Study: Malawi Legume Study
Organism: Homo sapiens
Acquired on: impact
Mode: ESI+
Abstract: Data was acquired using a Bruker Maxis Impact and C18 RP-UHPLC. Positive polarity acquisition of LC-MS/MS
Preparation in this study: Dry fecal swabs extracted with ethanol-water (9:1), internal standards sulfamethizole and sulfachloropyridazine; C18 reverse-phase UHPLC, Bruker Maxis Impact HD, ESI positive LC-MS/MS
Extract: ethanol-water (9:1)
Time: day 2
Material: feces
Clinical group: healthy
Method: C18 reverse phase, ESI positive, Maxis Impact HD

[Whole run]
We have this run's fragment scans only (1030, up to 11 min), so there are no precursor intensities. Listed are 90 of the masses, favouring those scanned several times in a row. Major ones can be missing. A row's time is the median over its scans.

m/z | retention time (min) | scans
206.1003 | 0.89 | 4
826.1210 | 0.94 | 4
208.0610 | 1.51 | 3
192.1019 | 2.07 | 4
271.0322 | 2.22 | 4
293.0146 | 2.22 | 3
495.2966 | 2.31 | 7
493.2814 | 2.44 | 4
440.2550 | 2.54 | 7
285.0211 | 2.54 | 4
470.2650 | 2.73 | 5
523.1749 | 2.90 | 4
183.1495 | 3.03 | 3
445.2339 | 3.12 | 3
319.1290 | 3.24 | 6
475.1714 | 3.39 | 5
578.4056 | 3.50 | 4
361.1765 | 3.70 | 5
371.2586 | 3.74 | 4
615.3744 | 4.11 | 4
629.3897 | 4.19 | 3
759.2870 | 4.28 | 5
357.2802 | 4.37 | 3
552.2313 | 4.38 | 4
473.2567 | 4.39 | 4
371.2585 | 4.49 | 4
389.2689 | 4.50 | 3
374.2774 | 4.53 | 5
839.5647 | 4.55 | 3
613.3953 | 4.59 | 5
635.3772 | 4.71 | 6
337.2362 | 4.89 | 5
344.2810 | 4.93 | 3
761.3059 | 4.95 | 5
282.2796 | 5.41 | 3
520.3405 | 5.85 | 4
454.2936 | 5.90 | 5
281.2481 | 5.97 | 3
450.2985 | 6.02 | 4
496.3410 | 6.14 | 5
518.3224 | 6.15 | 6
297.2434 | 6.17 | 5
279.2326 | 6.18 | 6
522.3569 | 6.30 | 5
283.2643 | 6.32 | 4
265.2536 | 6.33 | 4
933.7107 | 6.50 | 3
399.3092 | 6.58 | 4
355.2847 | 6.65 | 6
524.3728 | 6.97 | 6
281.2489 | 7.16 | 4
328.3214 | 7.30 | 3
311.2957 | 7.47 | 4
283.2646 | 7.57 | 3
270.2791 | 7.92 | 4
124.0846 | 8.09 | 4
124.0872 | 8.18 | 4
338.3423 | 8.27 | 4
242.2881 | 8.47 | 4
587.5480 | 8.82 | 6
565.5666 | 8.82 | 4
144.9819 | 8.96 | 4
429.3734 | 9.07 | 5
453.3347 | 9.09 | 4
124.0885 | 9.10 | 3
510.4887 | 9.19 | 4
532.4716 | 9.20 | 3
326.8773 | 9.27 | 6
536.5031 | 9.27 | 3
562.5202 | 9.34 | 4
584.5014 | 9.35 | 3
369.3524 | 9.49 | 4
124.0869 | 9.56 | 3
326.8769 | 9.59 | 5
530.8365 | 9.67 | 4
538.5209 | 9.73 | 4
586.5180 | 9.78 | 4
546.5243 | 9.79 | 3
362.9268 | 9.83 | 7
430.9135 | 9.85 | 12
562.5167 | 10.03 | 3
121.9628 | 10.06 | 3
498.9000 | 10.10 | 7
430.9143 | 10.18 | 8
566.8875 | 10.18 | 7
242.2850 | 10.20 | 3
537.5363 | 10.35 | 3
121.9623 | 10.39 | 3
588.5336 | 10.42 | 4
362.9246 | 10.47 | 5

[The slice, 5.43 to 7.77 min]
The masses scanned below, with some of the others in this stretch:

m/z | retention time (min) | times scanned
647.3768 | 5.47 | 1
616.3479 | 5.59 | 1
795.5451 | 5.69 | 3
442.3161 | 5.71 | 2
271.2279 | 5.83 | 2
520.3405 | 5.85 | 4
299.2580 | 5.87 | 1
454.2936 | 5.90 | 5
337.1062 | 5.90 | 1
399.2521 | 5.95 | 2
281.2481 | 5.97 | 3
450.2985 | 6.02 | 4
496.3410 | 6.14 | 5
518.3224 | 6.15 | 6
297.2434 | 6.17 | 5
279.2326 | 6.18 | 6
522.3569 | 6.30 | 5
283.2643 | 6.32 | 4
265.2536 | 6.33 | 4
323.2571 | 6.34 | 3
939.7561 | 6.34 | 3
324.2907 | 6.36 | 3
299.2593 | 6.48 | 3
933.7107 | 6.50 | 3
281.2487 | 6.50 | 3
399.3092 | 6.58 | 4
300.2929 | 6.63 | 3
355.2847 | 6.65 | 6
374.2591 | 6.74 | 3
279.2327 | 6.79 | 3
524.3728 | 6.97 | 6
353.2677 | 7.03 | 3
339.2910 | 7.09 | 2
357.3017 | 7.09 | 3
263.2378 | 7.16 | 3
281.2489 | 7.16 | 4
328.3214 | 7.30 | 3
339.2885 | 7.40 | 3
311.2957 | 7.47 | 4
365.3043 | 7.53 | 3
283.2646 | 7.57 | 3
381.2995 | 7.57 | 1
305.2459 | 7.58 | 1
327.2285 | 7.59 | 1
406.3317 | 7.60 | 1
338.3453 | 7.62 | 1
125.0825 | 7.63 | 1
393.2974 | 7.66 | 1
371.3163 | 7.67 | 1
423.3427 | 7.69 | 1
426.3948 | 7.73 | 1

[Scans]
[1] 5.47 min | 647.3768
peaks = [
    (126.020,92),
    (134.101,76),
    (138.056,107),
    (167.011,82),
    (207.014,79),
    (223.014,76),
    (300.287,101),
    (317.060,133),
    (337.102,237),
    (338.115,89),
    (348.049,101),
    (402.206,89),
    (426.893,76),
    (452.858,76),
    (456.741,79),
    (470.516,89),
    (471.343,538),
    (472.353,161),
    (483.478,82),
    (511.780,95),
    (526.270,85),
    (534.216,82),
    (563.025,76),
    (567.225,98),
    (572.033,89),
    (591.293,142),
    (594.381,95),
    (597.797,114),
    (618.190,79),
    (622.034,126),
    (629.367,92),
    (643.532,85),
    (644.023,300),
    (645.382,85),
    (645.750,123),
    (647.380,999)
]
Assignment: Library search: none. No formula scored well. Losses from the precursor: H2O to 629.367, C6H8O6 to 471.343. By mass alone: 138.056 C7H8NO2+.

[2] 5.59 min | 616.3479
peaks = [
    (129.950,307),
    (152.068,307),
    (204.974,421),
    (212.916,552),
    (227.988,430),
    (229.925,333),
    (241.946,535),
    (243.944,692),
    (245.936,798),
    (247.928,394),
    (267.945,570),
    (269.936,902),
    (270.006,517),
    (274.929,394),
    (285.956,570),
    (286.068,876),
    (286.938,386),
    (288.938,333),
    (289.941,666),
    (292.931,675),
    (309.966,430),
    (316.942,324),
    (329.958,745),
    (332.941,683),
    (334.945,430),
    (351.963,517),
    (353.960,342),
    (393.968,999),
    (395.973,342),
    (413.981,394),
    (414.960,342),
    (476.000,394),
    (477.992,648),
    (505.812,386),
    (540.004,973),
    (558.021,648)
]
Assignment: Ion formula C27H55NO12P+; adduct and structure open. This scan alone may not settle the call. Some main peaks are unassigned, so the spectrum may be mixed.

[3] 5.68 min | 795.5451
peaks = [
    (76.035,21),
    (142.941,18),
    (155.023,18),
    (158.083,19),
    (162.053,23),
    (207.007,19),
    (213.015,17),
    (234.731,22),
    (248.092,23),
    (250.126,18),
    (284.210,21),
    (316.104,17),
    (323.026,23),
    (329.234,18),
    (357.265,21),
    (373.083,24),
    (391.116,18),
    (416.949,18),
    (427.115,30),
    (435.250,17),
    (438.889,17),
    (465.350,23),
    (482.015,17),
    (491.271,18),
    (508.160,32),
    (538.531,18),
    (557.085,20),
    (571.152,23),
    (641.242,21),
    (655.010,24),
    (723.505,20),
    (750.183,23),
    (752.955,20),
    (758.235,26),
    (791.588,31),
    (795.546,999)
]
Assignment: Tentative composition C39H80NaO14+. Another ion of the same compound would help confirm this.

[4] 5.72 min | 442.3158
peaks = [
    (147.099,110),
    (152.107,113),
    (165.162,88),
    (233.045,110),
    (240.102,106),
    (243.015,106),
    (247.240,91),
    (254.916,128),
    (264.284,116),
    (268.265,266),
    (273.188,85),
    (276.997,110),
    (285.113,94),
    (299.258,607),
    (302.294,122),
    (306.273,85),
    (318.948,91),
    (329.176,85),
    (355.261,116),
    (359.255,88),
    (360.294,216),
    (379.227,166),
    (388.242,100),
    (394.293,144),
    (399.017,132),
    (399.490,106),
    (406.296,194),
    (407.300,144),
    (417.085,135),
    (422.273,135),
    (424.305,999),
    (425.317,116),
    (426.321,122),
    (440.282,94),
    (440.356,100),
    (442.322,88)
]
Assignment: Assigned product ions: 424.305 C24H42NO5+, 299.258 C18H35O3+, 268.265 C17H34NO+. Tentative composition C24H44NO6+.

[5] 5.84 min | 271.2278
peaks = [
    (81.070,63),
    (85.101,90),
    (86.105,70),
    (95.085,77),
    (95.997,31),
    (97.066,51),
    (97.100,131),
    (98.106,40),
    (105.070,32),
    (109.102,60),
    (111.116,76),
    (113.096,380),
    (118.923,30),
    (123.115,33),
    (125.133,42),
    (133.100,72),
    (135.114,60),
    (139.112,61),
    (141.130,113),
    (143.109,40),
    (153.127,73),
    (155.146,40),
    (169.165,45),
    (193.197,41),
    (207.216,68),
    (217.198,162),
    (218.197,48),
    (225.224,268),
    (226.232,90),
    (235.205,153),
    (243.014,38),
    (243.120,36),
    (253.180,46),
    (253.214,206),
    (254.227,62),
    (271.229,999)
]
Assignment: Fragment formulas: 235.205 C16H27O+, 113.096 C7H13O+. Likely formula C16H30O3 ([M+H]+, ion C16H31O3+).

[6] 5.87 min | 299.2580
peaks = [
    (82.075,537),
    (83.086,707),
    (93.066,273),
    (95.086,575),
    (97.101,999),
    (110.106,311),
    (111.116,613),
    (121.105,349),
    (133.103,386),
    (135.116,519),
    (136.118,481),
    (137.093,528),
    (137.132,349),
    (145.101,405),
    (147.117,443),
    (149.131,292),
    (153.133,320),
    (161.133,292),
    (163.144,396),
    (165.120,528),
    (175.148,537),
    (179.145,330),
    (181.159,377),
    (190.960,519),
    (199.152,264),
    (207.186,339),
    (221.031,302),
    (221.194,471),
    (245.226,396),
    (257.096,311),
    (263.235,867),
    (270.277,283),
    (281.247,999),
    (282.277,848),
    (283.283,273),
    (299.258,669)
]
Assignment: Peaks explained: 281.247 C18H33O2+, 263.235 C18H31O+, 97.101 C7H13+, 83.086 C6H11+. Ion formula C18H35O3+; adduct and structure open. Some main peaks are unassigned, so the spectrum may be mixed.

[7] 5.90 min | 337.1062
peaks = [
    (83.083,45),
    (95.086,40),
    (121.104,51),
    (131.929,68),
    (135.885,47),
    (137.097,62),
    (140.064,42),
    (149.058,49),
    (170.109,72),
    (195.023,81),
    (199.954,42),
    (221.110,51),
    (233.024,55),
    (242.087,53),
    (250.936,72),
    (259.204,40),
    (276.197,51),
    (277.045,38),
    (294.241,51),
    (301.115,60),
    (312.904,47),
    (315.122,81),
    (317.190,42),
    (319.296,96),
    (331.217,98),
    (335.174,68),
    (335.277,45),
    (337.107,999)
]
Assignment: Tentative composition C18H18NaO5+. Another ion of the same compound would help confirm this.

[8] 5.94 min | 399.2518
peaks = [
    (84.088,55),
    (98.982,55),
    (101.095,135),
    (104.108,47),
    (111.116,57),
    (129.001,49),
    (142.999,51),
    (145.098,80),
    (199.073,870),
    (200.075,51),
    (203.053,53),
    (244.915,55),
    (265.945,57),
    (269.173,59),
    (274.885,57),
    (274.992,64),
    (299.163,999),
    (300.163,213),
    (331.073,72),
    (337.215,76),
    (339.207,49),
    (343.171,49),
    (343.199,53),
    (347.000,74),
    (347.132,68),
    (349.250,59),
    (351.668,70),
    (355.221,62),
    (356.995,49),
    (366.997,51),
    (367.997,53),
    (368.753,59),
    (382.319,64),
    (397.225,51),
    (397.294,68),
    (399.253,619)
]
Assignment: Tentatively Tri(butoxyethyl)phosphate, CCCCOCCOP(=O)(OCCOCCCC)OCCOCCCC or a related isomer (C18H39O7P, [M+H]+). Class: Organic phosphoric acids and derivatives.
Ranked candidates for C18H39O7P [M+H]+: 0.63 Tri(butoxyethyl)phosphate, CCCCOCCOP(=O)(OCCOCCCC)OCCOCCCC; 0.10 tris[1-(2-methylpropoxy)ethyl] phosphate, CC(C)COC(C)OP(=O)(OC(C)OCC(C)C)OC(C)OCC(C)C; 0.27 something else

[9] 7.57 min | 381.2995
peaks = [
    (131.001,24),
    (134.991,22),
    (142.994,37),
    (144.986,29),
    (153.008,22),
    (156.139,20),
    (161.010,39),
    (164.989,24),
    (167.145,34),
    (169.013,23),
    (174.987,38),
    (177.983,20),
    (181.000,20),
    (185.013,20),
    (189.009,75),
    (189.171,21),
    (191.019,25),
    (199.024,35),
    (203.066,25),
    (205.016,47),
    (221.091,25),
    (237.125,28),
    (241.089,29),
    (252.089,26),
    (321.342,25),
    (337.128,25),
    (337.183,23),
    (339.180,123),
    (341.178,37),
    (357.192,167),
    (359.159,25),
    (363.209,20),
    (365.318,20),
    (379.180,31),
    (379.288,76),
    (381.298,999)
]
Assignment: Tentative composition C23H41O4+. This scan alone may not settle the call.

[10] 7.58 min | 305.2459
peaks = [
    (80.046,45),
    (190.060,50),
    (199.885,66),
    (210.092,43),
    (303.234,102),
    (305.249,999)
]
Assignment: Tentative composition C20H33O2+. This scan alone may not settle the call.

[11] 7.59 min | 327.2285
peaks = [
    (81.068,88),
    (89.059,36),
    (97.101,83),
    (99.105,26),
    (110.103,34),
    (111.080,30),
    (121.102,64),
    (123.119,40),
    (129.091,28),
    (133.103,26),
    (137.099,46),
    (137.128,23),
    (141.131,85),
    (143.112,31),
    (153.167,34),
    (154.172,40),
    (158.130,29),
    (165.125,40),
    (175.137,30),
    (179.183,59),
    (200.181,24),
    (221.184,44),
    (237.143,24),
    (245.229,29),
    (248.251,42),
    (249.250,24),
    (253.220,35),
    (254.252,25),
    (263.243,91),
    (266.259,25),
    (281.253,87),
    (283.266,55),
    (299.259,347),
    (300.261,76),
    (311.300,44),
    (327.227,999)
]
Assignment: Tentative composition C20H32NaO2+. Another ion of the same compound would help confirm this.

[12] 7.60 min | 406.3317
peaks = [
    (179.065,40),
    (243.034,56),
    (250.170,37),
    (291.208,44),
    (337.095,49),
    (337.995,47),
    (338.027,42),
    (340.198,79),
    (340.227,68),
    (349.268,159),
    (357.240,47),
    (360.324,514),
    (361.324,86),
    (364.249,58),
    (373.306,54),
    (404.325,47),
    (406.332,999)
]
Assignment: Tentative composition C25H44NO3+.

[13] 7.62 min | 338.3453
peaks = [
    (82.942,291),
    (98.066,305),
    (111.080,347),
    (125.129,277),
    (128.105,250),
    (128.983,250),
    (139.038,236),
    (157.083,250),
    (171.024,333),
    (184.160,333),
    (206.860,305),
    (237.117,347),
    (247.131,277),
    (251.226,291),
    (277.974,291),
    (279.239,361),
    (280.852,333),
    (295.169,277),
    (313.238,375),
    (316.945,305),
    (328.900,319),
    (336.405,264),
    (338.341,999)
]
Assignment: Tentative composition C22H44NO+. This scan alone may not settle the call.

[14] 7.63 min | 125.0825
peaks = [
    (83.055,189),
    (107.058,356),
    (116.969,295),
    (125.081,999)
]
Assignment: Tentative composition C5H9N4+. This scan alone may not settle the call.

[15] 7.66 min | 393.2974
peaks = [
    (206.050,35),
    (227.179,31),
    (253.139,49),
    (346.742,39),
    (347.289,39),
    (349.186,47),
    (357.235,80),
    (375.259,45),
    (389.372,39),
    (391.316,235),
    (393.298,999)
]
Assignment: Tentative composition C24H41O4+. This scan alone may not settle the call.

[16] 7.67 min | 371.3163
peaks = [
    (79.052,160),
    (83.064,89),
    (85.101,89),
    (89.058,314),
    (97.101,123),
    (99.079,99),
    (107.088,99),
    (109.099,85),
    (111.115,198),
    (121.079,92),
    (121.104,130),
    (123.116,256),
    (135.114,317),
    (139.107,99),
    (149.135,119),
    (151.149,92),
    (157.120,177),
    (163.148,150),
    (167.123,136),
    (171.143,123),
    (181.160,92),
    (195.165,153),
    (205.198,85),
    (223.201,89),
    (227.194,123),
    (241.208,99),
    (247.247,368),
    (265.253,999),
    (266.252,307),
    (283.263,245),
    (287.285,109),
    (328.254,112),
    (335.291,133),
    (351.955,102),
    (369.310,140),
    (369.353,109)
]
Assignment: Tentative composition C22H43O4+. Some main peaks are unassigned, so the spectrum may be mixed.

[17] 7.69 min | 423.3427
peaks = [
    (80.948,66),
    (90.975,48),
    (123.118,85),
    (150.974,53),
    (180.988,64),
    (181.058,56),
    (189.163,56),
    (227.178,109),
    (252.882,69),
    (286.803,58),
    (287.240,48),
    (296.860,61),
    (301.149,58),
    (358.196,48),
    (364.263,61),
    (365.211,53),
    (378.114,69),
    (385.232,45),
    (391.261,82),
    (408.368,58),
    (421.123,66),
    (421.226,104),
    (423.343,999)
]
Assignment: Tentative composition C24H48NaO4+. Another ion of the same compound would help confirm this.

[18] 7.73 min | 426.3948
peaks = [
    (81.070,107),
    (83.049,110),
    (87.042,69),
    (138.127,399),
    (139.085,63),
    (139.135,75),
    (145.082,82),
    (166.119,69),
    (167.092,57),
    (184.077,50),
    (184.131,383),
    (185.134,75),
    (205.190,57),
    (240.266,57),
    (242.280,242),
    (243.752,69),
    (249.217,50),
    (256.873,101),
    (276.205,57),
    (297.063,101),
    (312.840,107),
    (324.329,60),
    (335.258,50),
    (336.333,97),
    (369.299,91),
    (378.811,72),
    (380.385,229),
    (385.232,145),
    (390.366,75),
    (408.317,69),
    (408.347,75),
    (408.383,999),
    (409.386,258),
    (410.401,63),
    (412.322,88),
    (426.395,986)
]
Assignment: Ion formula C26H52NO3+; adduct and structure open. This scan alone may not settle the call.

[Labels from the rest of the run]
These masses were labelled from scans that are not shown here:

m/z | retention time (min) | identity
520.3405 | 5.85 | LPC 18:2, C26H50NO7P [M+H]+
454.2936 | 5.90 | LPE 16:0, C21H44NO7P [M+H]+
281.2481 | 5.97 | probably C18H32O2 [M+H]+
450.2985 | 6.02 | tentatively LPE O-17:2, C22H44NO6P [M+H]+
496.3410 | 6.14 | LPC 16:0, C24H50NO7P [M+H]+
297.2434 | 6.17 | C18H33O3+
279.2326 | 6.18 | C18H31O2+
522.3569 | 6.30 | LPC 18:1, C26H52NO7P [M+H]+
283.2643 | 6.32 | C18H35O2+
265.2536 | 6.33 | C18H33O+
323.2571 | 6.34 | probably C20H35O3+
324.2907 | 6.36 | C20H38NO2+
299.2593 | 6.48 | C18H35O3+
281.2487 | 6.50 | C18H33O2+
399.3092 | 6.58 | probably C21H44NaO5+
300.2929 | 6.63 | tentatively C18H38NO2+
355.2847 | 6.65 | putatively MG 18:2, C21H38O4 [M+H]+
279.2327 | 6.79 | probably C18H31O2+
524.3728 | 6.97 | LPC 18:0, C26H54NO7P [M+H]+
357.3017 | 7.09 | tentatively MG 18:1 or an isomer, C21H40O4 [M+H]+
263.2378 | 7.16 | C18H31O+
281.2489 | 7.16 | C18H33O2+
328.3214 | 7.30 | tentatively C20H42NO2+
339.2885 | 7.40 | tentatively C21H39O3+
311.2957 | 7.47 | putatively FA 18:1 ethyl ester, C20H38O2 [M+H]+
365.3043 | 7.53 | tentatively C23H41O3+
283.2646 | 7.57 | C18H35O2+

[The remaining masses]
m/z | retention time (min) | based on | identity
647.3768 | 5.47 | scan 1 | unknown
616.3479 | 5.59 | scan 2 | probably C27H55NO12P+ (the spectrum may be mixed)
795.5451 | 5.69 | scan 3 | tentatively C39H80NaO14+
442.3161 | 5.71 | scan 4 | tentatively C24H44NO6+
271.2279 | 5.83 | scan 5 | probably C16H30O3 [M+H]+
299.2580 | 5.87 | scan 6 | probably C18H35O3+ (the spectrum may be mixed)
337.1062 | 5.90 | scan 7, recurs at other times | tentatively C18H18NaO5+ (perhaps background, or a peak's tail)
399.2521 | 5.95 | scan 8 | tentatively Tri(butoxyethyl)phosphate or an isomer, C18H39O7P [M+H]+, usually a lab contaminant
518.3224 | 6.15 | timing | probably [M+Na]+ of the molecule that gives 496.3410 (LPC 16:0)
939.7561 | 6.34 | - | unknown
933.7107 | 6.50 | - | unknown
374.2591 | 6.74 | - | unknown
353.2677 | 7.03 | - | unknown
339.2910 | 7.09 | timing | probably [M+H-H2O]+ of the molecule that gives 357.3017 (tentatively MG 18:1 or an isomer)
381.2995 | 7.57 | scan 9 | tentatively C23H41O4+
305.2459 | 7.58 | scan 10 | tentatively C20H33O2+
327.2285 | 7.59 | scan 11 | tentatively C20H32NaO2+
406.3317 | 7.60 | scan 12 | tentatively C25H44NO3+
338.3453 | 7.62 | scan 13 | tentatively C22H44NO+
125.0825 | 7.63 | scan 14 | tentatively C5H9N4+
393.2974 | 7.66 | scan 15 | tentatively C24H41O4+
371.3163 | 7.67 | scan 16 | tentatively C22H43O4+ (the spectrum may be mixed)
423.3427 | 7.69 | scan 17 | tentatively C24H48NaO4+
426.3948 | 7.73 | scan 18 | probably C26H52NO3+

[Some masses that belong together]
- At 6.14 min, 2 masses probably come from one molecule, LPC 16:0 (C24H50NO7P): 496.3410 [M+H]+ and 518.3224 [M+Na]+.
- At 7.09 min, 2 masses probably come from one molecule, tentatively MG 18:1 or an isomer (C21H40O4): 357.3017 [M+H]+ and 339.2910 [M+H-H2O]+.